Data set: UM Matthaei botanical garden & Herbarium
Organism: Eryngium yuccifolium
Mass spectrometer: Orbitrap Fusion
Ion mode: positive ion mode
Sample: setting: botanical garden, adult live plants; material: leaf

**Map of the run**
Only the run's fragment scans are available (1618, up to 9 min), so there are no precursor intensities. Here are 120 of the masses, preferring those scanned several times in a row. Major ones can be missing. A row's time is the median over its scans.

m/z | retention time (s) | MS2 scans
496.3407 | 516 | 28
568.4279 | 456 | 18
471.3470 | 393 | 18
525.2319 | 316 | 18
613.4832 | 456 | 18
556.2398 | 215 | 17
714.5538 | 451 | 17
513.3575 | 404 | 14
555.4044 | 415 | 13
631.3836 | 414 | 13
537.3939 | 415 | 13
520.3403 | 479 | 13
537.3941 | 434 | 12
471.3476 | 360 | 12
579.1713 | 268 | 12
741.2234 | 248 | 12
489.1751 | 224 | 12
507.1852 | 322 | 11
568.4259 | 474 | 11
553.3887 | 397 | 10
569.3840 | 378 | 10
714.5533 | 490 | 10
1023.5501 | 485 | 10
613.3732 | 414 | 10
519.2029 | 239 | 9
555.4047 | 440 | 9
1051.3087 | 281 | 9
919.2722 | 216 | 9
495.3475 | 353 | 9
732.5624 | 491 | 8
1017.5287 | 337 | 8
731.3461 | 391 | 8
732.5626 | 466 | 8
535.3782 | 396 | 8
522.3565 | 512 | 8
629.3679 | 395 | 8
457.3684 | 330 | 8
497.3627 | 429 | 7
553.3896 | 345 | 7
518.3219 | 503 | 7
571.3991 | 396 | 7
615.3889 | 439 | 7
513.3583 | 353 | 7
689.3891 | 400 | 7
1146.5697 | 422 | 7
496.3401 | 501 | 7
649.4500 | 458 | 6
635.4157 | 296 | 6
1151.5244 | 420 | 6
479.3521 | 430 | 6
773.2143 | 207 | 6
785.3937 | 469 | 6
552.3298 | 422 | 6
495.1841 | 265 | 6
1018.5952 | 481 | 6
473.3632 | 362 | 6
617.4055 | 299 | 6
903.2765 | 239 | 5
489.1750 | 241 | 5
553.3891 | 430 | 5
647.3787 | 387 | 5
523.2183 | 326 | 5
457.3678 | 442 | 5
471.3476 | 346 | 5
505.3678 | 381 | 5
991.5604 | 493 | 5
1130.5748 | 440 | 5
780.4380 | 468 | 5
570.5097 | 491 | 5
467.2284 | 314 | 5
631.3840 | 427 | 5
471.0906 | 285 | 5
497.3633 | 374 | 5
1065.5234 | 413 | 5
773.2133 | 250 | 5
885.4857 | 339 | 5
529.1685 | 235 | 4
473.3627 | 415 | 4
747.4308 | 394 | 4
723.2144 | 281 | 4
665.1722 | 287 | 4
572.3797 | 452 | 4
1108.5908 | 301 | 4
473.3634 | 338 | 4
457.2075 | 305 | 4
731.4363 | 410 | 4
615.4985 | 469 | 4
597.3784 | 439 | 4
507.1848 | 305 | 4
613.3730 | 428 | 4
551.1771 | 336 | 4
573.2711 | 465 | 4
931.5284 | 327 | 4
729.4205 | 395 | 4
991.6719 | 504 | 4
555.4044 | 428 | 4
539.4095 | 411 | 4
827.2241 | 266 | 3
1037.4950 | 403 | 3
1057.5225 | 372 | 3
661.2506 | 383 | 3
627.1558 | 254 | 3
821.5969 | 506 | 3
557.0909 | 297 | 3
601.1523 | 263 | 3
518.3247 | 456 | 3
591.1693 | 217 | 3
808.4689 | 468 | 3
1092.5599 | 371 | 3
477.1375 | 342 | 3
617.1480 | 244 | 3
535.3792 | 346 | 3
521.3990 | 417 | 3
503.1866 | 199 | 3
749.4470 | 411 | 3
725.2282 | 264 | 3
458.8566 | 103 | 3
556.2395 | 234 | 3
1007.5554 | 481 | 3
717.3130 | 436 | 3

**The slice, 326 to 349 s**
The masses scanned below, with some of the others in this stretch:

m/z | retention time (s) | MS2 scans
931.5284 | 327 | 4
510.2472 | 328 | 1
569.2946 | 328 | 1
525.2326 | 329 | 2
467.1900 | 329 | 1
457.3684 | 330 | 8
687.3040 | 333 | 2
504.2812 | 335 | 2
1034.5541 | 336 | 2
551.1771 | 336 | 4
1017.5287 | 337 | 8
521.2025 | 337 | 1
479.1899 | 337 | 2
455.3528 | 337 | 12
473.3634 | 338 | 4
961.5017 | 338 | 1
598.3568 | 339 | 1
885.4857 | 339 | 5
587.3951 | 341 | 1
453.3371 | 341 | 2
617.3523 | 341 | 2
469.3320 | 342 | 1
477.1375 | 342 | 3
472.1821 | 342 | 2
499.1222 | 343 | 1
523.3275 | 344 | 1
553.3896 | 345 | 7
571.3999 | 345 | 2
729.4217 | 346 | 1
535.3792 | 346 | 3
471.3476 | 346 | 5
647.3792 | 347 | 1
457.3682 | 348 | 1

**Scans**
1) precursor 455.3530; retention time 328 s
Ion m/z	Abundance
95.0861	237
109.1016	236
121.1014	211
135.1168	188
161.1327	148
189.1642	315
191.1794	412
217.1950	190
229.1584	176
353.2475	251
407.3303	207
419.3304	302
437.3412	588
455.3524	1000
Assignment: Fragment formulas: 437.3412 C30H45O2+, 191.1794 C14H23+. Ion formula C30H47O3+; adduct and structure open. Likely class: Prenol lipids. Possibly formed in the source.

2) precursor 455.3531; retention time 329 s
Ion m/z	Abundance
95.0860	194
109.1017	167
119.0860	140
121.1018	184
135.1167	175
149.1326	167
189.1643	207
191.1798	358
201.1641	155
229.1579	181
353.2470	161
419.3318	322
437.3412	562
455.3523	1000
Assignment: Peaks explained: 437.3412 C30H45O2+, 419.3318 C30H43O+, 191.1798 C14H23+, 189.1643 C14H21+. Ion formula C30H47O3+; adduct and structure open. Likely class: Prenol lipids. Possibly formed in the source.

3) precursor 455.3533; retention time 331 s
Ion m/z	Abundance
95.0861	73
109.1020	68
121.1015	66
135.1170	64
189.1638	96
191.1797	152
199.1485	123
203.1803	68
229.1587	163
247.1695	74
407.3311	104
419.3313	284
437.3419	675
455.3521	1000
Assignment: Peaks explained: 437.3419 C30H45O2+, 419.3313 C30H43O+, 229.1587 C16H21O+, 191.1797 C14H23+. Ion formula C30H47O3+; adduct and structure open. Likely class: Prenol lipids.

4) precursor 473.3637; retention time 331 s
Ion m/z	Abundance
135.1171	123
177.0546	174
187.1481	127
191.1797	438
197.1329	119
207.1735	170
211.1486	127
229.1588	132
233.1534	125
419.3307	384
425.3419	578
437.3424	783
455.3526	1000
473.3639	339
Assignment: Ion formula C30H49O4+; adduct and structure open. Likely class: Prenol lipids.

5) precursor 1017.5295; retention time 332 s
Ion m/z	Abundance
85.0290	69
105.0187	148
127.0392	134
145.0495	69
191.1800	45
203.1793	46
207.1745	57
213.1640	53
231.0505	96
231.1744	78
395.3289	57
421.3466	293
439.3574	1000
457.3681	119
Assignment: Ion formula C50H81O21+; adduct and structure open.

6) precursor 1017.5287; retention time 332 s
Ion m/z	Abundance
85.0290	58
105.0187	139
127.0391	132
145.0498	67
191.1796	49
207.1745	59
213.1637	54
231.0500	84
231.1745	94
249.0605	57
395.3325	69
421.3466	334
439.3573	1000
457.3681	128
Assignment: Fragment formulas: 439.3573 C30H47O2+, 421.3466 C30H45O+, 127.0391 C6H7O3+, 105.0187 C3H5O4+. Ion formula C50H81O21+; adduct and structure open.

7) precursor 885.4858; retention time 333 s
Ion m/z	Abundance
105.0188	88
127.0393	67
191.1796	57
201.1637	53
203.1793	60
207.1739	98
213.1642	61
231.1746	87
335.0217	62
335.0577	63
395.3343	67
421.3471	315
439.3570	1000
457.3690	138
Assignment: Ion formula C45H73O17+; adduct and structure open. Likely class: Prenol lipids.

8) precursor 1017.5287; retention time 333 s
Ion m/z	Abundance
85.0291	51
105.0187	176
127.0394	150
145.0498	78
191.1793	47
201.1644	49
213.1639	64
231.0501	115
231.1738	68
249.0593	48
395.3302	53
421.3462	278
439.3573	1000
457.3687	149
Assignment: Fragment formulas: 439.3573 C30H47O2+, 421.3462 C30H45O+, 105.0187 C3H5O4+. Ion C50H81O21+, likely [M+H]+ of C50H80O21; structure open.

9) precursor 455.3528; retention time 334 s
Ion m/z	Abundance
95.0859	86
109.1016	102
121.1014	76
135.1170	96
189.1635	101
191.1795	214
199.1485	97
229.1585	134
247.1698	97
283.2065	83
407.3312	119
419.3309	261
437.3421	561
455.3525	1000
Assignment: Ion formula C30H47O3+; adduct and structure open. Likely class: Prenol lipids.

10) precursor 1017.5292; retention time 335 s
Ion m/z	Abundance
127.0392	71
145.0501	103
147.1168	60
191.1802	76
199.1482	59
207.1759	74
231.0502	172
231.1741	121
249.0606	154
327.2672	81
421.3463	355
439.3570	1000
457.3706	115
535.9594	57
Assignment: Ion C50H81O21+, likely [M+H]+ of C50H80O21; structure open.

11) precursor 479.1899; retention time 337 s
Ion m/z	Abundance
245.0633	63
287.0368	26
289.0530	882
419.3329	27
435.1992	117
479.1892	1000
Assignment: Ion C22H32NaO10+, likely [M+Na]+ of C22H32O10; structure open.
Chance of each structure for C22H32O10 [M+Na]+:
16% CC1=CC(=O)CC(C)(C)C1C=CC(C)OC1OC(COC(=O)CC(=O)O)C(O)C(O)C1O (in silico)
3% CC(=O)C=CC1C(C)=CC(OC2OC(COC(=O)CC(=O)O)C(O)C(O)C2O)CC1(C)C (in silico)
81% other

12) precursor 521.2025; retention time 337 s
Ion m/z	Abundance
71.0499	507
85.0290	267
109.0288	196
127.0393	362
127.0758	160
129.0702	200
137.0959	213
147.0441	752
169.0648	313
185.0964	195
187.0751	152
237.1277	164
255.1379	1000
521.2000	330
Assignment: Peaks explained: 255.1379 C17H19O2+, 147.0441 C9H7O2+, 127.0393 C6H7O3+, 71.0499 C4H7O+. Best ion formula, uncertain: C26H33O11+.

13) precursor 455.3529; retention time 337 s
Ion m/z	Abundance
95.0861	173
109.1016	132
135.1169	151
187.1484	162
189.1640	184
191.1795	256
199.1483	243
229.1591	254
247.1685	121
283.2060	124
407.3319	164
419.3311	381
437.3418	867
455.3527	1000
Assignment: Assigned product ions: 437.3418 C30H45O2+, 419.3311 C30H43O+, 191.1795 C14H23+. Ion formula C30H47O3+; adduct and structure open. Likely class: Prenol lipids.

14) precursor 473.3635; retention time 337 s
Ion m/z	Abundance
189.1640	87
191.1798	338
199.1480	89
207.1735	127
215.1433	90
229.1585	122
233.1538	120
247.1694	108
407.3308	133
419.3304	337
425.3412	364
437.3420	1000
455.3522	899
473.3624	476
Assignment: Ion formula C30H49O4+; adduct and structure open. Likely class: Prenol lipids.

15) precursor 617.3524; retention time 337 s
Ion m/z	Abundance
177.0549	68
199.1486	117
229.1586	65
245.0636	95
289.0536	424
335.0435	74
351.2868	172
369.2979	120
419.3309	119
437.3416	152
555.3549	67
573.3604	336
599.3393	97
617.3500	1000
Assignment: Ion C29H54NaO12+, likely [M+Na]+ of C29H54O12; structure open. A better scan would help confirm this.

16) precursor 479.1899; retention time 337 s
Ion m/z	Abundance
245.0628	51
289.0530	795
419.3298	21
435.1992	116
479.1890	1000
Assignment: Ion C22H32NaO10+, likely [M+Na]+ of C22H32O10; structure open.
Chance of each structure for C22H32O10 [M+Na]+:
16% CC1=CC(=O)CC(C)(C)C1C=CC(C)OC1OC(COC(=O)CC(=O)O)C(O)C(O)C1O (in silico)
3% CC(=O)C=CC1C(C)=CC(OC2OC(COC(=O)CC(=O)O)C(O)C(O)C2O)CC1(C)C (in silico)
81% other

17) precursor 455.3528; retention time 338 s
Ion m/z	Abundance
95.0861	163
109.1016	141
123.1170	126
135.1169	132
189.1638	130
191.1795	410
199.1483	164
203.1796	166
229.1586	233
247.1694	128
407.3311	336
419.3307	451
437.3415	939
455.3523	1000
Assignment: Assigned product ions: 437.3415 C30H45O2+, 419.3307 C30H43O+, 407.3311 C29H43O+, 191.1795 C14H23+. Ion formula C30H47O3+; adduct and structure open. Likely class: Prenol lipids.

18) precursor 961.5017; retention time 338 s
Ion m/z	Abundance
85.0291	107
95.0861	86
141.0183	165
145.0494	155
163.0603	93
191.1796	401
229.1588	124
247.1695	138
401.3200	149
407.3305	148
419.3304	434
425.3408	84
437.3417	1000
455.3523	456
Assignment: Ion C47H77O20+, likely [M+H]+ of C47H76O20; structure open.

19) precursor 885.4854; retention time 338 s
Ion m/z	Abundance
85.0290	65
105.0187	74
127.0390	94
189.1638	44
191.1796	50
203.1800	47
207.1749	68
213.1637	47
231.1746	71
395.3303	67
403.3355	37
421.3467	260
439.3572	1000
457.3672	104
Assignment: Fragment formulas: 439.3572 C30H47O2+, 421.3467 C30H45O+, 127.0390 C6H7O3+, 105.0187 C3H5O4+. Ion formula C45H73O17+; adduct and structure open.

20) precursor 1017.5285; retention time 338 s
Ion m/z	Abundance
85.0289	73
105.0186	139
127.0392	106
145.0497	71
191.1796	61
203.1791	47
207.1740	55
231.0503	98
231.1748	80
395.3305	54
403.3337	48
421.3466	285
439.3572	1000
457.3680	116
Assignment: Assigned product ions: 439.3572 C30H47O2+, 421.3466 C30H45O+, 105.0186 C3H5O4+. Ion formula C50H81O21+; adduct and structure open.

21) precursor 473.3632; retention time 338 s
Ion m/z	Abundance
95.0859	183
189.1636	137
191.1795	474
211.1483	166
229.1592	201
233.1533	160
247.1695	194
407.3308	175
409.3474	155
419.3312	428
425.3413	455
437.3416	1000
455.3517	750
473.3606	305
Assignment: Ion formula C30H49O4+; adduct and structure open. Likely class: Prenol lipids.

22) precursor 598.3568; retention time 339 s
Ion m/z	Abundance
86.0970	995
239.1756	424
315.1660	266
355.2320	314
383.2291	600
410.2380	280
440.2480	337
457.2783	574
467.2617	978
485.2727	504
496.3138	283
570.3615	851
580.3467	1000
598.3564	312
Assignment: Losses from the precursor: H2O to 580.3467, CO to 570.3615. Best ion formula, uncertain: C27H48N7O8+.

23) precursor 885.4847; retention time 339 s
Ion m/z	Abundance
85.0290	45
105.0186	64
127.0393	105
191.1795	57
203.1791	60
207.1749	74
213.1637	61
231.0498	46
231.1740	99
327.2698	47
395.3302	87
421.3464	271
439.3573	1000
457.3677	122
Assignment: Assigned ions: 457.3677 C30H49O3+, 439.3573 C30H47O2+, 421.3464 C30H45O+. Ion C45H73O17+, likely [M+H]+ of C45H72O17; structure open.

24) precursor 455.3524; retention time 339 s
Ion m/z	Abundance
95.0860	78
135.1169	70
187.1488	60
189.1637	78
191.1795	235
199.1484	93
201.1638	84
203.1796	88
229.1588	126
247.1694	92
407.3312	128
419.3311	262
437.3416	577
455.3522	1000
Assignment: Fragments: 437.3416 C30H45O2+, 419.3311 C30H43O+, 407.3312 C29H43O+, 229.1588 C16H21O+, 199.1484 C15H19+, 191.1795 C14H23+. Ion formula C30H47O3+; adduct and structure open. Likely class: Prenol lipids.

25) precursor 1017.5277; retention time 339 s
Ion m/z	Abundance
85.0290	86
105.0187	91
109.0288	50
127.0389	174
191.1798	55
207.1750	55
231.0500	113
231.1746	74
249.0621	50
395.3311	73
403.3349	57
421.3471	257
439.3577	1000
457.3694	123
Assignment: Ion C50H81O21+, likely [M+H]+ of C50H80O21; structure open.

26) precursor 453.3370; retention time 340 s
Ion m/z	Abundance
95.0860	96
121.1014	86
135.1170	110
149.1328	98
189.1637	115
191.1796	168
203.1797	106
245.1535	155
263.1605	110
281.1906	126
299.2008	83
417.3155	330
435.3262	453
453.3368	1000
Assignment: Ion formula C30H45O3+; adduct and structure open.

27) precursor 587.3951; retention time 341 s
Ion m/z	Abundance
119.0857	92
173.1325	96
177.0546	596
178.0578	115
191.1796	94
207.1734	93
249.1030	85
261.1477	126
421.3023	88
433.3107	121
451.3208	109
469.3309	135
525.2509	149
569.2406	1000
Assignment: Best ion formula, uncertain: C35H55O7+.

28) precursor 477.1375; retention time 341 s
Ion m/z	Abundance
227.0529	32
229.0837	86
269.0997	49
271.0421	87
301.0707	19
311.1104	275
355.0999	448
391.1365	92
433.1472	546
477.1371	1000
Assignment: Ion C21H26NaO11+, likely [M+Na]+ of C21H26O11; structure open.
Chance of each structure for C21H26O11 [M+Na]+:
15% CC(=CCOC(=O)c1ccccc1)COC1OC(COC(=O)CC(=O)O)C(O)C(O)C1O (in silico)
85% other

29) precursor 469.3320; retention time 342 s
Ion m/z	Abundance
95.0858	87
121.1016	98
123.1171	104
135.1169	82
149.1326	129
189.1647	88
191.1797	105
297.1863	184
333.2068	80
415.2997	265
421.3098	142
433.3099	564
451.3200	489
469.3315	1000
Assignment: Ion formula C30H45O4+; adduct and structure open.

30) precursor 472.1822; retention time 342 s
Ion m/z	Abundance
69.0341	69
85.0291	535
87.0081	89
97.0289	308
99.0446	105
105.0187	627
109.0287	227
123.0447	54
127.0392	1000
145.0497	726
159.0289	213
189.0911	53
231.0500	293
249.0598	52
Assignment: Comes out with scan 28, and together they fit one molecule, C21H26O11, as [M+Na]+ there and [M+NH4]+ here. That would make the ion C21H30NO11+.

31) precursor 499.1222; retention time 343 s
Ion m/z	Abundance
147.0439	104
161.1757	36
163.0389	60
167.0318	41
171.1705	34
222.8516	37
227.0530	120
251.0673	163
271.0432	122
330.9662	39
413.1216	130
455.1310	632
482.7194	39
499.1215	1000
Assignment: Ion C23H24NaO11+, likely [M+Na]+ of C23H24O11; structure open.
Chance of each structure for C23H24O11 [M+Na]+:
20% O=C(O)CC(=O)OCC1OC(Oc2ccccc2COC(=O)c2ccccc2)C(O)C(O)C1O (in silico)
80% other

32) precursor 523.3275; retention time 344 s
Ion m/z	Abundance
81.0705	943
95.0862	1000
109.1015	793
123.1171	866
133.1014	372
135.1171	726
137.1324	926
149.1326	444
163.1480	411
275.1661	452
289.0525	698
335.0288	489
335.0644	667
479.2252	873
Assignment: Best ion formula, uncertain: C29H47O8+.

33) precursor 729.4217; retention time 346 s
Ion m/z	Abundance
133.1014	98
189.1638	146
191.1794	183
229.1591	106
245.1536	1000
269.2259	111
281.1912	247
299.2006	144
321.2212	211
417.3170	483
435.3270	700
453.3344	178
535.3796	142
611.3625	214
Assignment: Fragments: 435.3270 C30H43O2+, 245.1536 C16H21O2+. Best ion formula, uncertain: C41H61O11+.

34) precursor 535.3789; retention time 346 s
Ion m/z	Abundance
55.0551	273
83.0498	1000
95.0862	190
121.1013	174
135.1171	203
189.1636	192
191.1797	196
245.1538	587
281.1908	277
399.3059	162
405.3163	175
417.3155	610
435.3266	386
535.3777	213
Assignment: Best ion formula, uncertain: C35H51O4+. Likely class: Prenol lipids.

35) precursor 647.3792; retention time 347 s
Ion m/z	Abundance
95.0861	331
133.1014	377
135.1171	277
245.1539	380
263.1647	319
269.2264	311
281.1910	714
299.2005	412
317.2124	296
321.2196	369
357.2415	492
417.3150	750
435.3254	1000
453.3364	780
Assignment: Ion formula C36H55O10+; adduct and structure open.

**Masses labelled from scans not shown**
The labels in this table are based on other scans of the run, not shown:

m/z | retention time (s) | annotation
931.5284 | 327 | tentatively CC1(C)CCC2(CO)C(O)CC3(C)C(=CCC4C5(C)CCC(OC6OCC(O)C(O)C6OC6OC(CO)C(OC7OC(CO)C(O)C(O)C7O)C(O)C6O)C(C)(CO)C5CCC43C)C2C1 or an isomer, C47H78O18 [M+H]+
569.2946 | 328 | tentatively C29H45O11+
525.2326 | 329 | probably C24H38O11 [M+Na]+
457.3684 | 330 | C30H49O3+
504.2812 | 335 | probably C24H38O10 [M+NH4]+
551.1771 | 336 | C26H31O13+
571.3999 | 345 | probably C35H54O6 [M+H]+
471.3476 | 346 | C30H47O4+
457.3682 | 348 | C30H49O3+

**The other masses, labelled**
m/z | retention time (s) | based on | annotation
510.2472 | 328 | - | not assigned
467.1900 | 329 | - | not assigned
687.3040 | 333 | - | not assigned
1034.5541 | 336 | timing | probably [M+NH4]+ of the molecule that gives 1017.5287 (C50H80O21)
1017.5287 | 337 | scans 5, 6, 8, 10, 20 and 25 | probably C50H80O21 [M+H]+
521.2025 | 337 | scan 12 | tentatively C26H33O11+
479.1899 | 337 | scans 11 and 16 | probably C22H32O10 [M+Na]+
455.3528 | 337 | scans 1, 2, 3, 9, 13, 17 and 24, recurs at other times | C30H47O3+ (perhaps background, or a peak's tail)
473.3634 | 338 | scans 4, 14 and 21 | C30H49O4+
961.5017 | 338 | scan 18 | probably C47H76O20 [M+H]+
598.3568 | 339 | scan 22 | tentatively C27H48N7O8+
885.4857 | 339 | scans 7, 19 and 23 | probably C45H72O17 [M+H]+
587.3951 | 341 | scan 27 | tentatively C35H55O7+
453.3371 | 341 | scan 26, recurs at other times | C30H45O3+ (perhaps background, or a peak's tail)
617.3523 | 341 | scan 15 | probably C29H54O12 [M+Na]+
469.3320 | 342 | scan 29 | C30H45O4+
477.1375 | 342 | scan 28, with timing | probably [M+Na]+ of the molecule that gives 472.1821 (C21H26O11)
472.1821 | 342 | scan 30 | probably C21H26O11 [M+NH4]+
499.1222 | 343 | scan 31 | probably C23H24O11 [M+Na]+
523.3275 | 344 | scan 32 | tentatively C29H47O8+
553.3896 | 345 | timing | probably [M+H-H2O]+ of the molecule that gives 571.3999 (C35H54O6)
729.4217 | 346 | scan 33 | tentatively C41H61O11+
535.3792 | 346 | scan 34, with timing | probably [M+H-2H2O]+ of the molecule that gives 571.3999 (C35H54O6)
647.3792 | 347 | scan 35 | C36H55O10+

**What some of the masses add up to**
- At 337 s, 2 masses probably come from one molecule, C50H80O21: 1017.5287 [M+H]+ and 1034.5541 [M+NH4]+.
- At 342 s, 2 masses probably come from one molecule, C21H26O11: 472.1821 [M+NH4]+ and 477.1375 [M+Na]+.
- At 345 s, 3 masses probably come from one molecule, C35H54O6: 571.3999 [M+H]+, 553.3896 [M+H-H2O]+ and 535.3792 [M+H-2H2O]+.